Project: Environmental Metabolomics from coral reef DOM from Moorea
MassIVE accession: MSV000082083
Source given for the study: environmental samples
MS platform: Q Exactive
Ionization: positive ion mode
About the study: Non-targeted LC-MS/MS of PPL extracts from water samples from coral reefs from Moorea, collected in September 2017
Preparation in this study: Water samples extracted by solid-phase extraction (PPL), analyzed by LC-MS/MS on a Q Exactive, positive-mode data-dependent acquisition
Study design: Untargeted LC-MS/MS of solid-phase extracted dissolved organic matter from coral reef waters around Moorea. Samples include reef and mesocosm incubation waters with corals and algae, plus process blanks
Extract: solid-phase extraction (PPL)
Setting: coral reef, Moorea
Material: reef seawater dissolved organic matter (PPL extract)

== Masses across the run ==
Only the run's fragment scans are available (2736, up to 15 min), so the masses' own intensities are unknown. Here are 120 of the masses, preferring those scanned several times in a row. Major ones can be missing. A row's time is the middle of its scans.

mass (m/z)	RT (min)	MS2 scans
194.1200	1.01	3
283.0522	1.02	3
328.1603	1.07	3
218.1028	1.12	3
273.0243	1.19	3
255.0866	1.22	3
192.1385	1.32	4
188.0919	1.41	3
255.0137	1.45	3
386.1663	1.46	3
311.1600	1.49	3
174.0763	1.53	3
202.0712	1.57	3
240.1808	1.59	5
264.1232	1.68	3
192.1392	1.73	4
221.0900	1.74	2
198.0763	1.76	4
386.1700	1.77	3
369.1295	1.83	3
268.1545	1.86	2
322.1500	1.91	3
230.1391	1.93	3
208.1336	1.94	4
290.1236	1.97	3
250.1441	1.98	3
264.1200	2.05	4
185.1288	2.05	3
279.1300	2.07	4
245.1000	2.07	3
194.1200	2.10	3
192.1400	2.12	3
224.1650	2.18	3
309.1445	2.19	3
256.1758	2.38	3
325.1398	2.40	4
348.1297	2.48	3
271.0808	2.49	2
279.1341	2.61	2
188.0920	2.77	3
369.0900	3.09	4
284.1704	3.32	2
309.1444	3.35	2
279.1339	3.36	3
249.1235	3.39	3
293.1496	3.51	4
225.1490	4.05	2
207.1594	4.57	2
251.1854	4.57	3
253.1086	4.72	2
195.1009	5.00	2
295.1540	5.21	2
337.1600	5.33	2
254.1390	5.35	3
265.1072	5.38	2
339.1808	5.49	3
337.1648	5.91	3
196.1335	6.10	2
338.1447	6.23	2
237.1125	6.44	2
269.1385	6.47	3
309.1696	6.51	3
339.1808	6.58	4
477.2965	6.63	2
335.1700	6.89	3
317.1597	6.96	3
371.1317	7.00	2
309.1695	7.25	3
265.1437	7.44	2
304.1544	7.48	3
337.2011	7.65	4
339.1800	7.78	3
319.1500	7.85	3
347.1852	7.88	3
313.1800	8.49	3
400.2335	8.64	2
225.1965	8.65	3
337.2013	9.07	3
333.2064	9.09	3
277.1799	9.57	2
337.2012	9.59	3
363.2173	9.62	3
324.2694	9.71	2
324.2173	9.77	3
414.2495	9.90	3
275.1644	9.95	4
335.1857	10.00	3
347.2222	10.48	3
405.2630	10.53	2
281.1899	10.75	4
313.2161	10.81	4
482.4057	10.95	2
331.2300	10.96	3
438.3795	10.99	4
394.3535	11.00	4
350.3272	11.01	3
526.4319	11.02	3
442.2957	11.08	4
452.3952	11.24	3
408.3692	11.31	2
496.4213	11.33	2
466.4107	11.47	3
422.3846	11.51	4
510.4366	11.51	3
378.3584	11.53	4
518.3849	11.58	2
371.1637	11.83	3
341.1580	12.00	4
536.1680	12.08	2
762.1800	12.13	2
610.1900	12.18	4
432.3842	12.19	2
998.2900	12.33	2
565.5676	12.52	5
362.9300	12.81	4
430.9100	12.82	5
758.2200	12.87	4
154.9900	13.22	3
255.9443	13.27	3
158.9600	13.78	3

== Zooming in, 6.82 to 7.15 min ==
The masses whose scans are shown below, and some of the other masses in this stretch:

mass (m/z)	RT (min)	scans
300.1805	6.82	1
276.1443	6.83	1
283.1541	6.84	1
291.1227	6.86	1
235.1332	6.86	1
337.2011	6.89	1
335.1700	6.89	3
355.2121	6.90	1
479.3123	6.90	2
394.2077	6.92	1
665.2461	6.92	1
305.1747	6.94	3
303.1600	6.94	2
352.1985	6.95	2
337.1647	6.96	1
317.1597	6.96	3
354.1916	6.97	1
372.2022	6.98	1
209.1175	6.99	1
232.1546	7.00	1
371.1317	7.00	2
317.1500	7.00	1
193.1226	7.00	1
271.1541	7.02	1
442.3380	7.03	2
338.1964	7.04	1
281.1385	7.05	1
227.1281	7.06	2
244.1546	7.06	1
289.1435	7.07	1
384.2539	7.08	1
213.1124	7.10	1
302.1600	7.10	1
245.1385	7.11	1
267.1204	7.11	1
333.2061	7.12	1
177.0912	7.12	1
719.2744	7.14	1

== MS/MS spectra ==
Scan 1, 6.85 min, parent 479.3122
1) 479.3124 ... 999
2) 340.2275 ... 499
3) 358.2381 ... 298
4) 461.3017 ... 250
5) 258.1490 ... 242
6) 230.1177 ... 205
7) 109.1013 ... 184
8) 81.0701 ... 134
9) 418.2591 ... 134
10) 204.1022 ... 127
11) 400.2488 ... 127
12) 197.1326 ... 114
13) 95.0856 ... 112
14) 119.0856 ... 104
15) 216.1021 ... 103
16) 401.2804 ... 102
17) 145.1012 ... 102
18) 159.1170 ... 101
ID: Tentative composition C26H43N2O6+.
Annotated peaks:
81.0701 C6H9+
95.0856 C7H11+
109.1013 C8H13+
119.0856 C9H11+
159.1170 C12H15+
197.1326 C15H17+
204.1022 C12H14NO2+
216.1021 C13H14NO2+
230.1177 C14H16NO2+
258.1490 C16H20NO2+
358.2381 C22H32NO3+
400.2488 C24H34NO4+
401.2804 C24H37N2O3+
418.2591 C24H36NO5+
461.3017 C26H41N2O5+
479.3124 precursor

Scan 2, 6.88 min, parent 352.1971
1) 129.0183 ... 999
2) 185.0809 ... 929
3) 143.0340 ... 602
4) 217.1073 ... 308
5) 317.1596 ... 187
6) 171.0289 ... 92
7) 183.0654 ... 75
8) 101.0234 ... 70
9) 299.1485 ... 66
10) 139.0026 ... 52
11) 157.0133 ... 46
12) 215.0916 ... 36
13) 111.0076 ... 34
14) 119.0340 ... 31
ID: C15H30NO8+; most likely C15H26O8 as [M+NH4]+. No structure assigned. Likely class: Carboxylic acids and derivatives.
Annotated peaks:
101.0234 C4H5O3+
129.0183 C5H5O4+
143.0340 C6H7O4+
157.0133 C6H5O5+
171.0289 C7H7O5+
183.0654 C9H11O4+
185.0809 C9H13O4+
217.1073 C10H17O5+
299.1485 C15H23O6+
317.1596 C15H25O7+

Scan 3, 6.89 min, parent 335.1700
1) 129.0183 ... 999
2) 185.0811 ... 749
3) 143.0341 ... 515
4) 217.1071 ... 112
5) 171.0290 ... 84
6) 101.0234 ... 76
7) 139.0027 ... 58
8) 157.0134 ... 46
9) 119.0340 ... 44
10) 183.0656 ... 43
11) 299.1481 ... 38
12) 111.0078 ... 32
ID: C15H27O8+; most likely C15H26O8 as [M+H]+. No structure assigned.
Annotated peaks:
101.0234 C4H5O3+
119.0340 C4H7O4+
129.0183 C5H5O4+
143.0341 C6H7O4+
157.0134 C6H5O5+
171.0290 C7H7O5+
183.0656 C9H11O4+
185.0811 C9H13O4+
217.1071 C10H17O5+

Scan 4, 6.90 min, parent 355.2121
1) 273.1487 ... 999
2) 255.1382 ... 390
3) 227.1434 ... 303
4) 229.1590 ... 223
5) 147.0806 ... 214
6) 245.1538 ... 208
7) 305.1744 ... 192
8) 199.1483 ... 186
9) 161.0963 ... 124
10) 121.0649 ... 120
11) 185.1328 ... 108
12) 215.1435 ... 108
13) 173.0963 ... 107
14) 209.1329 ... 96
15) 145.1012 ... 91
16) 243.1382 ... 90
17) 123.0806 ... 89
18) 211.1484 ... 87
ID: C19H31O6+; most likely C19H30O6 as [M+H]+. No structure assigned.
Annotated peaks:
121.0649 C8H9O+
123.0806 C8H11O+
147.0806 C10H11O+
161.0963 C11H13O+
173.0963 C12H13O+
185.1328 C14H17+
209.1329 C16H17+
211.1484 C16H19+
227.1434 C16H19O+
229.1590 C16H21O+
243.1382 C16H19O2+
245.1538 C16H21O2+
255.1382 C17H19O2+
273.1487 C17H21O3+
305.1744 C18H25O4+

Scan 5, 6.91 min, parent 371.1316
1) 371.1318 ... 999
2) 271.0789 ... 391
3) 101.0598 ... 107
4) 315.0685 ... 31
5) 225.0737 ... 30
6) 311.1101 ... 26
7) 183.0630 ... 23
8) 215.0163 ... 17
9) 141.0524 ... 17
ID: C15H24NaO9+; most likely C15H24O9 as [M+Na]+. No structure assigned. Likely class: Carboxylic acids and derivatives.
Annotated peaks:
101.0598 C5H9O2+
141.0524 C5H10NaO3+
183.0630 C7H12NaO4+
215.0163 C6H8NaO7+
225.0737 C9H14NaO5+
271.0789 C10H16NaO7+
311.1101 C13H20NaO7+
315.0685 C11H16NaO9+
371.1318 precursor

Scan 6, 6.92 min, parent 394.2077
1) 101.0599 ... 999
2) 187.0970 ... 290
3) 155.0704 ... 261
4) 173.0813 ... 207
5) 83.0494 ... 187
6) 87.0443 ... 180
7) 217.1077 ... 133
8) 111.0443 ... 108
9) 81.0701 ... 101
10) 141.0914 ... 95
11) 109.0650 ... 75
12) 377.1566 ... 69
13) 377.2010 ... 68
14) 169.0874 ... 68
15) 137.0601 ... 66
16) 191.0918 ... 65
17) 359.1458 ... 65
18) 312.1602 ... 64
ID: C17H32NO9+; most likely C17H28O9 as [M+NH4]+. No structure assigned.
Annotated peaks:
81.0701 C6H9+
83.0494 C5H7O+
87.0443 C4H7O2+
101.0599 C5H9O2+
109.0650 C7H9O+
111.0443 C6H7O2+
137.0601 C8H9O2+
141.0914 C8H13O2+
155.0704 C8H11O3+
173.0813 C8H13O4+
187.0970 C9H15O4+
191.0918 C8H15O5+
217.1077 C10H17O5+

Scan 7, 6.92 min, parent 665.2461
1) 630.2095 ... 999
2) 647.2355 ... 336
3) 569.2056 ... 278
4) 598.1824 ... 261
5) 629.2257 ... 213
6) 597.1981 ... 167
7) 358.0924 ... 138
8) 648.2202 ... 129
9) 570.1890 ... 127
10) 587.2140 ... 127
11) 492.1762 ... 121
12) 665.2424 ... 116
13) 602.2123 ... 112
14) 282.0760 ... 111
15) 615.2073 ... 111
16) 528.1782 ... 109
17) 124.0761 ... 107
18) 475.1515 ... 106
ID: Formula candidates: C33H37N4O11+, score 0.72. The first would be C33H36N4O11 as [M+H]+. If C33H37N4O11+: fragments: 648.2202 C33H34N3O11+, 647.2355 C33H35N4O10+, 630.2095 C33H32N3O10+, 629.2257 C33H33N4O9+, 615.2073 C32H31N4O9+, 602.2123 C32H32N3O9+, 598.1824 C32H28N3O9+, 597.1981 C32H29N4O8+, 587.2140 C31H31N4O8+, 570.1890 C31H28N3O8+, 569.2056 C31H29N4O7+, 528.1782 C29H26N3O7+, 492.1762 C26H26N3O7+, 475.1515 C26H23N2O7+, 358.0924 C18H16NO7+, 282.0760 C16H12NO4+, 124.0761 C7H10NO+. Precursor loses NH3 to 648.2202, H2O to 647.2355, H2O + NH3 to 630.2095, 2 H2O to 629.2257.

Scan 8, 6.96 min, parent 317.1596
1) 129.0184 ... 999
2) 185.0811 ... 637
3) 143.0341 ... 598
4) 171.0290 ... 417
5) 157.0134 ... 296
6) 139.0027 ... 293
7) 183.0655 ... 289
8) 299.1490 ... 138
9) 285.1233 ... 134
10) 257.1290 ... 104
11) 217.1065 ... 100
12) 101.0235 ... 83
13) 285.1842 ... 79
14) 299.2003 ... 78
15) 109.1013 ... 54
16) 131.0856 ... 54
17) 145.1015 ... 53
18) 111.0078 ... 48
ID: The ion is C15H25O7+.
Annotated peaks:
101.0235 C4H5O3+
109.1013 C8H13+
111.0078 C5H3O3+
129.0184 C5H5O4+
143.0341 C6H7O4+
157.0134 C6H5O5+
171.0290 C7H7O5+
183.0655 C9H11O4+
185.0811 C9H13O4+
217.1065 C10H17O5+
299.1490 C15H23O6+

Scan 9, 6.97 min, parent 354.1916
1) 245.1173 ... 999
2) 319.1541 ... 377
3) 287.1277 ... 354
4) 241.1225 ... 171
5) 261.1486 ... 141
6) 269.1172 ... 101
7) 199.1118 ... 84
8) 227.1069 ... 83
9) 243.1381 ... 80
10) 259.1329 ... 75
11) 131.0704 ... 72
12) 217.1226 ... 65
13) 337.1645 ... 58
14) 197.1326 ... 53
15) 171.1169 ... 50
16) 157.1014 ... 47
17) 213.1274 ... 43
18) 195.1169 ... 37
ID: C18H28NO6+; most likely C18H24O6 as [M+NH4]+. No structure assigned.
Annotated peaks:
131.0704 C6H11O3+
157.1014 C12H13+
171.1169 C13H15+
197.1326 C15H17+
213.1274 C15H17O+
217.1226 C14H17O2+
227.1069 C15H15O2+
241.1225 C16H17O2+
243.1381 C16H19O2+
245.1173 C15H17O3+
259.1329 C16H19O3+
261.1486 C16H21O3+
269.1172 C17H17O3+
287.1277 C17H19O4+
319.1541 C18H23O5+
337.1645 C18H25O6+

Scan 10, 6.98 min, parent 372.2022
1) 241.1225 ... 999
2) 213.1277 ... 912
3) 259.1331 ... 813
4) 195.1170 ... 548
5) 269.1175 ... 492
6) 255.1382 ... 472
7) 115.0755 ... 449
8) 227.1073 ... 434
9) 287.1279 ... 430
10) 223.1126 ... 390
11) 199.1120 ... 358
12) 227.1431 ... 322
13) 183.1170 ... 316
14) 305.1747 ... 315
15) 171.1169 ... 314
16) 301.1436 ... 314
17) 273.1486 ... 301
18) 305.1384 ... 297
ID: The ion is C18H30NO7+.
Annotated peaks:
115.0755 C6H11O2+
171.1169 C13H15+
183.1170 C14H15+
195.1170 C15H15+
199.1120 C14H15O+
213.1277 C15H17O+
223.1126 C16H15O+
227.1073 C15H15O2+
227.1431 C16H19O+
241.1225 C16H17O2+
255.1382 C17H19O2+
259.1331 C16H19O3+
269.1175 C17H17O3+
273.1486 C17H21O3+
287.1279 C17H19O4+
301.1436 C18H21O4+
305.1384 C17H21O5+

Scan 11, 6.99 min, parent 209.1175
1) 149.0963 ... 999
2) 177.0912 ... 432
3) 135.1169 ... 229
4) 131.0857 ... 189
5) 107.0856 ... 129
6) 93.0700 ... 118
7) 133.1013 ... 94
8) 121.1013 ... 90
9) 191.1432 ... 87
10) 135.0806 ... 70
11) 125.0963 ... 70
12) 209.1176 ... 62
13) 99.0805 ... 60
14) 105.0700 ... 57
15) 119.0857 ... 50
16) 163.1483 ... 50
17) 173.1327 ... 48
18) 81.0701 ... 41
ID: The ion is C12H17O3+.
Annotated peaks:
81.0701 C6H9+
93.0700 C7H9+
99.0805 C6H11O+
105.0700 C8H9+
107.0856 C8H11+
119.0857 C9H11+
121.1013 C9H13+
125.0963 C8H13O+
133.1013 C10H13+
135.0806 C9H11O+
135.1169 C10H15+
149.0963 C10H13O+
177.0912 C11H13O2+
209.1176 precursor

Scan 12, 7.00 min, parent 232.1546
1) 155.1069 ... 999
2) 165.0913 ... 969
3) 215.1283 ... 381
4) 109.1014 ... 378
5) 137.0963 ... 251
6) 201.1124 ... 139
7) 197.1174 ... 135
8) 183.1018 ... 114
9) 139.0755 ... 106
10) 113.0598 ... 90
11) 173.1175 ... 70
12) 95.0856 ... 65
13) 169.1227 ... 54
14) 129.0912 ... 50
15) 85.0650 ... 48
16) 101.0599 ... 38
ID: The ion is C11H22NO4+.
Annotated peaks:
85.0650 C5H9O+
95.0856 C7H11+
109.1014 C8H13+
113.0598 C6H9O2+
129.0912 C7H13O2+
137.0963 C9H13O+
139.0755 C8H11O2+
155.1069 C9H15O2+
165.0913 C10H13O2+
169.1227 C10H17O2+
173.1175 C9H17O3+
183.1018 C10H15O3+
197.1174 C11H17O3+
201.1124 C10H17O4+
215.1283 C11H19O4+

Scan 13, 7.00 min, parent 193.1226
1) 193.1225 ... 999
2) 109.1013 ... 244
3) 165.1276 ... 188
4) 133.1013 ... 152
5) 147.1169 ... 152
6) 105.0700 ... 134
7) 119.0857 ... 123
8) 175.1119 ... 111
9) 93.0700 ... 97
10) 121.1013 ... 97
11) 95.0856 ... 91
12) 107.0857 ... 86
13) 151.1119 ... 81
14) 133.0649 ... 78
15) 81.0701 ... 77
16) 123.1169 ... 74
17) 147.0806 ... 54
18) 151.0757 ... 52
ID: The ion is C12H17O2+.
Annotated peaks:
81.0701 C6H9+
93.0700 C7H9+
95.0856 C7H11+
105.0700 C8H9+
107.0857 C8H11+
109.1013 C8H13+
119.0857 C9H11+
121.1013 C9H13+
123.1169 C9H15+
133.0649 C9H9O+
133.1013 C10H13+
147.0806 C10H11O+
147.1169 C11H15+
151.0757 C9H11O2+
151.1119 C10H15O+
165.1276 C11H17O+
175.1119 C12H15O+
193.1225 precursor

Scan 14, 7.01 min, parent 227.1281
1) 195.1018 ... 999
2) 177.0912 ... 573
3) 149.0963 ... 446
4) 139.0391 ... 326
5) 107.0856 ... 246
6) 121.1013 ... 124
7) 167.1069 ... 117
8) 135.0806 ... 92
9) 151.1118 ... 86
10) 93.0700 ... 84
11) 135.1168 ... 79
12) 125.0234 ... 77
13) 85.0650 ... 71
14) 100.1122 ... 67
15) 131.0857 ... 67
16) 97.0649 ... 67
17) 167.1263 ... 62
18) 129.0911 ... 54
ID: The ion is C12H19O4+.
Annotated peaks:
85.0650 C5H9O+
93.0700 C7H9+
97.0649 C6H9O+
107.0856 C8H11+
121.1013 C9H13+
125.0234 C6H5O3+
129.0911 C7H13O2+
135.0806 C9H11O+
135.1168 C10H15+
139.0391 C7H7O3+
149.0963 C10H13O+
151.1118 C10H15O+
167.1069 C10H15O2+
177.0912 C11H13O2+
195.1018 C11H15O3+

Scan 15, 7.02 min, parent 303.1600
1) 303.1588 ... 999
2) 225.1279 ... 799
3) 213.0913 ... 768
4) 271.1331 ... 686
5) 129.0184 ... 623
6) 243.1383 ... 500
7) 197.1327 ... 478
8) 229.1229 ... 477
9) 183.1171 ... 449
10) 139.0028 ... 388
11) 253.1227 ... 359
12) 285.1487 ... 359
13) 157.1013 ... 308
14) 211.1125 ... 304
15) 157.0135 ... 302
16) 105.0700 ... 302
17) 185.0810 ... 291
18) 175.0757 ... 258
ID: Formula only (level 4): ion C18H23O4+; adduct uncertain.
Annotated peaks:
105.0700 C8H9+
129.0184 C5H5O4+
157.1013 C12H13+
175.0757 C11H11O2+
183.1171 C14H15+
185.0810 C9H13O4+
197.1327 C15H17+
211.1125 C15H15O+
213.0913 C14H13O2+
225.1279 C16H17O+
229.1229 C15H17O2+
243.1383 C16H19O2+
253.1227 C17H17O2+
271.1331 C17H19O3+
285.1487 C18H21O3+
303.1588 precursor

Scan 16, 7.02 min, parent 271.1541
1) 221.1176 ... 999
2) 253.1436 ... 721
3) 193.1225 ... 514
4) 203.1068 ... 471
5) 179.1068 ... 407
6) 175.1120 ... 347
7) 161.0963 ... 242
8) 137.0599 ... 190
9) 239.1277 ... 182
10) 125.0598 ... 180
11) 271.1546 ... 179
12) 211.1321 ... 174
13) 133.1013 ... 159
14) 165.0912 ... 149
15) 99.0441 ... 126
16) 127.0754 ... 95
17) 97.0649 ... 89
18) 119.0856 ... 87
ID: The ion is C14H23O5+.
Annotated peaks:
97.0649 C6H9O+
99.0441 C5H7O2+
119.0856 C9H11+
125.0598 C7H9O2+
127.0754 C7H11O2+
133.1013 C10H13+
137.0599 C8H9O2+
161.0963 C11H13O+
165.0912 C10H13O2+
175.1120 C12H15O+
179.1068 C11H15O2+
193.1225 C12H17O2+
203.1068 C13H15O2+
221.1176 C13H17O3+
239.1277 C13H19O4+
253.1436 C14H21O4+
271.1546 precursor

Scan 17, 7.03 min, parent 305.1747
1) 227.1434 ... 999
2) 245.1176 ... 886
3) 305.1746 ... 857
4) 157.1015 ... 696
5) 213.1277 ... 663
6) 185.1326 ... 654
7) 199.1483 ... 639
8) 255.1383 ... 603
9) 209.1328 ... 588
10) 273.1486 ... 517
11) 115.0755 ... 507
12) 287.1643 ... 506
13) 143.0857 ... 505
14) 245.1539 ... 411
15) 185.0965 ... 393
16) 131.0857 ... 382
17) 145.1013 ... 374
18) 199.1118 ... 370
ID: The ion is C18H25O4+.
Annotated peaks:
115.0755 C6H11O2+
143.0857 C11H11+
157.1015 C12H13+
185.0965 C13H13O+
185.1326 C14H17+
199.1118 C14H15O+
199.1483 C15H19+
209.1328 C16H17+
213.1277 C15H17O+
227.1434 C16H19O+
245.1176 C15H17O3+
245.1539 C16H21O2+
255.1383 C17H19O2+
273.1486 C17H21O3+
287.1643 C18H23O3+
305.1746 precursor

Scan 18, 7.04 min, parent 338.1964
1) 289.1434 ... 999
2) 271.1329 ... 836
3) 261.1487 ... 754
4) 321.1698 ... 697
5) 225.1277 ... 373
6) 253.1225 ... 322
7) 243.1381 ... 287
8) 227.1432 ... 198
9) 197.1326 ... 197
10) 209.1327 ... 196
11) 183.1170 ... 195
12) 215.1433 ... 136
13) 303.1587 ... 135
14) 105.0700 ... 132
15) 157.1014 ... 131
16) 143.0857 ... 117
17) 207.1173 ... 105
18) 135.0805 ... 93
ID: C18H28NO5+; most likely C18H24O5 as [M+NH4]+. No structure assigned.
Annotated peaks:
105.0700 C8H9+
135.0805 C9H11O+
143.0857 C11H11+
157.1014 C12H13+
183.1170 C14H15+
197.1326 C15H17+
207.1173 C16H15+
209.1327 C16H17+
215.1433 C15H19O+
225.1277 C16H17O+
227.1432 C16H19O+
243.1381 C16H19O2+
253.1225 C17H17O2+
261.1487 C16H21O3+
271.1329 C17H19O3+
289.1434 C17H21O4+
303.1587 C18H23O4+
321.1698 C18H25O5+

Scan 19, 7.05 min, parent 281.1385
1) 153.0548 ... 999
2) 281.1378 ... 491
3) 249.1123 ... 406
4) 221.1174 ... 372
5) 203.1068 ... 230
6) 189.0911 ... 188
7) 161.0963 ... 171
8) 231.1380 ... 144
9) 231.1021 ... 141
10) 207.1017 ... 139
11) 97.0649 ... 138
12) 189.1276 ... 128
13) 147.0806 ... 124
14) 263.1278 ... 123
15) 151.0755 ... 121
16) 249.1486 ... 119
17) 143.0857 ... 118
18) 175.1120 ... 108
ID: The ion is C15H21O5+. A better scan would help confirm this.
Annotated peaks:
97.0649 C6H9O+
143.0857 C11H11+
147.0806 C10H11O+
151.0755 C9H11O2+
153.0548 C8H9O3+
161.0963 C11H13O+
175.1120 C12H15O+
189.0911 C12H13O2+
189.1276 C13H17O+
203.1068 C13H15O2+
207.1017 C12H15O3+
221.1174 C13H17O3+
231.1021 C14H15O3+
249.1123 C14H17O4+
263.1278 C15H19O4+
281.1378 precursor

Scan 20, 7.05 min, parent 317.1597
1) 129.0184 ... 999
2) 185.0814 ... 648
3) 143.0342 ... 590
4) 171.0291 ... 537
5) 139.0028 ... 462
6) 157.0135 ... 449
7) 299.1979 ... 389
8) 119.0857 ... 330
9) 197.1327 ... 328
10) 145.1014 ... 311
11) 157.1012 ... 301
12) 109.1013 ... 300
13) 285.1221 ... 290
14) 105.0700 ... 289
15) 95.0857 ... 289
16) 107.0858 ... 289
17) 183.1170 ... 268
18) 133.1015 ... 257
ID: The ion is C15H25O7+.
Annotated peaks:
95.0857 C7H11+
105.0700 C8H9+
107.0858 C8H11+
109.1013 C8H13+
119.0857 C9H11+
129.0184 C5H5O4+
133.1015 C10H13+
143.0342 C6H7O4+
157.0135 C6H5O5+
157.1012 C12H13+
171.0291 C7H7O5+
183.1170 C14H15+
185.0814 C9H13O4+

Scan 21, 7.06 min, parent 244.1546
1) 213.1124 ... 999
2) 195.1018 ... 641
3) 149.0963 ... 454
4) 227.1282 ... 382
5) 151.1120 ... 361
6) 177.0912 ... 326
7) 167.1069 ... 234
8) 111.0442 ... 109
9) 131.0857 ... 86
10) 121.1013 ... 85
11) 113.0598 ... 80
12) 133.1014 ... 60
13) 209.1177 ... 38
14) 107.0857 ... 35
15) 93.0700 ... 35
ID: The ion is C12H22NO4+.
Annotated peaks:
111.0442 C6H7O2+
113.0598 C6H9O2+
121.1013 C9H13+
133.1014 C10H13+
149.0963 C10H13O+
151.1120 C10H15O+
167.1069 C10H15O2+
177.0912 C11H13O2+
195.1018 C11H15O3+
213.1124 C11H17O4+
227.1282 C12H19O4+

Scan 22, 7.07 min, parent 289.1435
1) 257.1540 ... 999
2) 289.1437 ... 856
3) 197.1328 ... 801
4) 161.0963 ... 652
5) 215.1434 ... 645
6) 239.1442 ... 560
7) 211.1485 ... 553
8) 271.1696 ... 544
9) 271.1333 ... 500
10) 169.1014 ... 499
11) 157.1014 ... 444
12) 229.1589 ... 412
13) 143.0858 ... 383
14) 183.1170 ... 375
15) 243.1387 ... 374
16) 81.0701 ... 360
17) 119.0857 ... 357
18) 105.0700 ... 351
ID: The ion is C17H21O4+.
Annotated peaks:
81.0701 C6H9+
105.0700 C8H9+
119.0857 C9H11+
143.0858 C11H11+
157.1014 C12H13+
161.0963 C11H13O+
169.1014 C13H13+
183.1170 C14H15+
197.1328 C15H17+
211.1485 C16H19+
215.1434 C15H19O+
243.1387 C16H19O2+
271.1333 C17H19O3+
289.1437 precursor

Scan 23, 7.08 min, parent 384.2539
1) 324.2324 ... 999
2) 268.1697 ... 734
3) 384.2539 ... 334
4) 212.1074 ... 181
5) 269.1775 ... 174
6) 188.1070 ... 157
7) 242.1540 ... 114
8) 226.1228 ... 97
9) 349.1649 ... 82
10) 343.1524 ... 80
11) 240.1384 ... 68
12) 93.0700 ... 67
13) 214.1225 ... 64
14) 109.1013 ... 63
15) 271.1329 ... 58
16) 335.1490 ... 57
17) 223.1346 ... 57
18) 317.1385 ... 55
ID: The ion is C24H34NO3+.
Annotated peaks:
93.0700 C7H9+
109.1013 C8H13+
188.1070 C12H14NO+
212.1074 C14H14NO+
214.1225 C14H16NO+
226.1228 C15H16NO+
240.1384 C16H18NO+
242.1540 C16H20NO+
268.1697 C18H22NO+
269.1775 C18H23NO+•
271.1329 C17H19O3+
324.2324 C22H30NO+
384.2539 precursor

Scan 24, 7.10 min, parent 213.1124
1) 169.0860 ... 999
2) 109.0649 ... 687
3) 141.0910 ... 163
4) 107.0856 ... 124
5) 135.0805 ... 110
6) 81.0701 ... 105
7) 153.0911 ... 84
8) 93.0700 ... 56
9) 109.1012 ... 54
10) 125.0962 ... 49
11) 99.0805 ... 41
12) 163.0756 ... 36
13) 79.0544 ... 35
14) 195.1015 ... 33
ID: The ion is C11H17O4+.
Annotated peaks:
81.0701 C6H9+
93.0700 C7H9+
99.0805 C6H11O+
107.0856 C8H11+
109.0649 C7H9O+
109.1012 C8H13+
125.0962 C8H13O+
135.0805 C9H11O+
141.0910 C8H13O2+
153.0911 C9H13O2+
169.0860 C9H13O3+

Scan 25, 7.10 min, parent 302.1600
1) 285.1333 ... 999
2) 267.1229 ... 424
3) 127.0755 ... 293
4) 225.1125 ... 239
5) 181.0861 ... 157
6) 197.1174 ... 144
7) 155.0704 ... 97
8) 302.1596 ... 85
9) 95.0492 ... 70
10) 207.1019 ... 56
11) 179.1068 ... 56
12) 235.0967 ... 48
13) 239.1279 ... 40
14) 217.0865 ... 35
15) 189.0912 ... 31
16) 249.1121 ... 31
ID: C14H24NO6+; most likely C14H20O6 as [M+NH4]+. No structure assigned.
Annotated peaks:
95.0492 C6H7O+
127.0755 C7H11O2+
155.0704 C8H11O3+
179.1068 C11H15O2+
181.0861 C10H13O3+
197.1174 C11H17O3+
207.1019 C12H15O3+
225.1125 C12H17O4+
235.0967 C13H15O4+
239.1279 C13H19O4+
267.1229 C14H19O5+
285.1333 C14H21O6+
302.1596 precursor

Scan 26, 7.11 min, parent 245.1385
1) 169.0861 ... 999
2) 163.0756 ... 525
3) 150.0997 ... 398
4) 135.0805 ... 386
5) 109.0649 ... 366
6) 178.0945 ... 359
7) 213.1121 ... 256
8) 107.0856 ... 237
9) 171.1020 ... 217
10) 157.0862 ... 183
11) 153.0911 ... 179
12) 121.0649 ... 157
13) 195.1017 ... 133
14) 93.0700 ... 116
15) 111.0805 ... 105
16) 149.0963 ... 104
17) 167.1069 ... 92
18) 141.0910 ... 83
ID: C12H21O5+; most likely C12H20O5 as [M+H]+. No structure assigned.
Annotated peaks:
93.0700 C7H9+
107.0856 C8H11+
109.0649 C7H9O+
111.0805 C7H11O+
121.0649 C8H9O+
135.0805 C9H11O+
141.0910 C8H13O2+
149.0963 C10H13O+
153.0911 C9H13O2+
157.0862 C8H13O3+
163.0756 C10H11O2+
167.1069 C10H15O2+
169.0861 C9H13O3+
171.1020 C9H15O3+
195.1017 C11H15O3+
213.1121 C11H17O4+

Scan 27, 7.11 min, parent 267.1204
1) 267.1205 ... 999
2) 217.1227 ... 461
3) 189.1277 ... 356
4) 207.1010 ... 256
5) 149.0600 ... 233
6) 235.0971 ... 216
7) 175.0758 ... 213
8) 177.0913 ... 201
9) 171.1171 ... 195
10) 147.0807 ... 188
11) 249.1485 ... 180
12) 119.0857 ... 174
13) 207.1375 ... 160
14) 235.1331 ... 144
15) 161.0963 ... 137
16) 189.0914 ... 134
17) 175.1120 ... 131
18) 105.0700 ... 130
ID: Appears at about the same time as scan 26, and together they fit one molecule, C12H20O5, as [M+H]+ there and [M+Na]+ here. So this ion is probably C12H20NaO5+.
Annotated peaks:
105.0700 C8H9+
119.0857 C9H11+
147.0807 C10H11O+
149.0600 C9H9O2+
161.0963 C11H13O+
175.0758 C11H11O2+
175.1120 C12H15O+
177.0913 C11H13O2+
189.0914 C12H13O2+
207.1010 C12H15O3+
267.1205 precursor

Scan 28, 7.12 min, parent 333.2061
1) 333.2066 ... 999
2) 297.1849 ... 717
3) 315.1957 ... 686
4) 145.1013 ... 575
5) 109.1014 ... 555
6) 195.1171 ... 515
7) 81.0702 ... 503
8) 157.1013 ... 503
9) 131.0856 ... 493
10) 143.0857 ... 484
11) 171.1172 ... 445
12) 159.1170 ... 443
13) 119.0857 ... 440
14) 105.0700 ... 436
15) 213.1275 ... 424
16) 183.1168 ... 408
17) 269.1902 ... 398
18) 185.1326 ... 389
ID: The ion is C20H29O4+.
Annotated peaks:
81.0702 C6H9+
105.0700 C8H9+
109.1014 C8H13+
119.0857 C9H11+
143.0857 C11H11+
157.1013 C12H13+
159.1170 C12H15+
171.1172 C13H15+
183.1168 C14H15+
185.1326 C14H17+
213.1275 C15H17O+
269.1902 C19H25O+
297.1849 C20H25O2+
315.1957 C20H27O3+
333.2066 precursor

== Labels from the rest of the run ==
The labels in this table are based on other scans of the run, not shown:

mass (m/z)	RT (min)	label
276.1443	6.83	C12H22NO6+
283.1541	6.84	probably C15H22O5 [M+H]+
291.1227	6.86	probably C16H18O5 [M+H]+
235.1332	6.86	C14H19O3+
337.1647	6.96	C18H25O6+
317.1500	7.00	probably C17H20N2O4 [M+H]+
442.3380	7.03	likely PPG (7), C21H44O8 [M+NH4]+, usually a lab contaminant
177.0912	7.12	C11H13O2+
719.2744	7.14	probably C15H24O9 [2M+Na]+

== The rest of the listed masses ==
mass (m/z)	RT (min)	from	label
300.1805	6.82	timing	probably [M+NH4]+ of the molecule that gives 283.1541 (C15H22O5)
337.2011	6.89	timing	probably [M+H-H2O]+ of the molecule that gives 355.2121 (C19H30O6)
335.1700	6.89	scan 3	probably C15H26O8 [M+H]+
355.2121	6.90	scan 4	probably C19H30O6 [M+H]+
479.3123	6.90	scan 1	tentatively C26H43N2O6+
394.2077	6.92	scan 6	probably C17H28O9 [M+NH4]+
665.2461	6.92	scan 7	unlabelled
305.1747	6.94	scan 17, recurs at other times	C18H25O4+ (perhaps background, or a peak's tail)
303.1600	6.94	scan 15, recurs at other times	C18H23O4+ (perhaps background, or a peak's tail)
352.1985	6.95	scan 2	probably C15H26O8 [M+NH4]+
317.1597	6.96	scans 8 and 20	C15H25O7+
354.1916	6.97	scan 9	probably C18H24O6 [M+NH4]+
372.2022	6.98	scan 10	C18H30NO7+
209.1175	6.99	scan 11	C12H17O3+
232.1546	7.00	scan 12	C11H22NO4+
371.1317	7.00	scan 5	probably C15H24O9 [M+Na]+
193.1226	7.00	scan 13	C12H17O2+
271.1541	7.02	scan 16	C14H23O5+
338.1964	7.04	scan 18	probably C18H24O5 [M+NH4]+
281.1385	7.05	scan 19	probably C15H21O5+
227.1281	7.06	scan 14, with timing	probably [M+H-H2O]+ of the molecule that gives 245.1385 (C12H20O5)
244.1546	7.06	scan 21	C12H22NO4+
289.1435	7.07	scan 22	C17H21O4+
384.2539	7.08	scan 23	C24H34NO3+
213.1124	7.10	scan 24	C11H17O4+
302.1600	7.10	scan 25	probably C14H20O6 [M+NH4]+
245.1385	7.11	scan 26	probably C12H20O5 [M+H]+
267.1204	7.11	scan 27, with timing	probably [M+Na]+ of the molecule that gives 245.1385 (C12H20O5)
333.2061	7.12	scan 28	C20H29O4+

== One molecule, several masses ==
- At 6.84 min, 2 masses probably come from one molecule, C15H22O5: 283.1541 [M+H]+ and 300.1805 [M+NH4]+.
- At 6.90 min, 2 masses probably come from one molecule, C19H30O6: 355.2121 [M+H]+ and 337.2011 [M+H-H2O]+.
- At 7.11 min, 3 masses probably come from one molecule, C12H20O5: 245.1385 [M+H]+, 267.1204 [M+Na]+ and 227.1281 [M+H-H2O]+.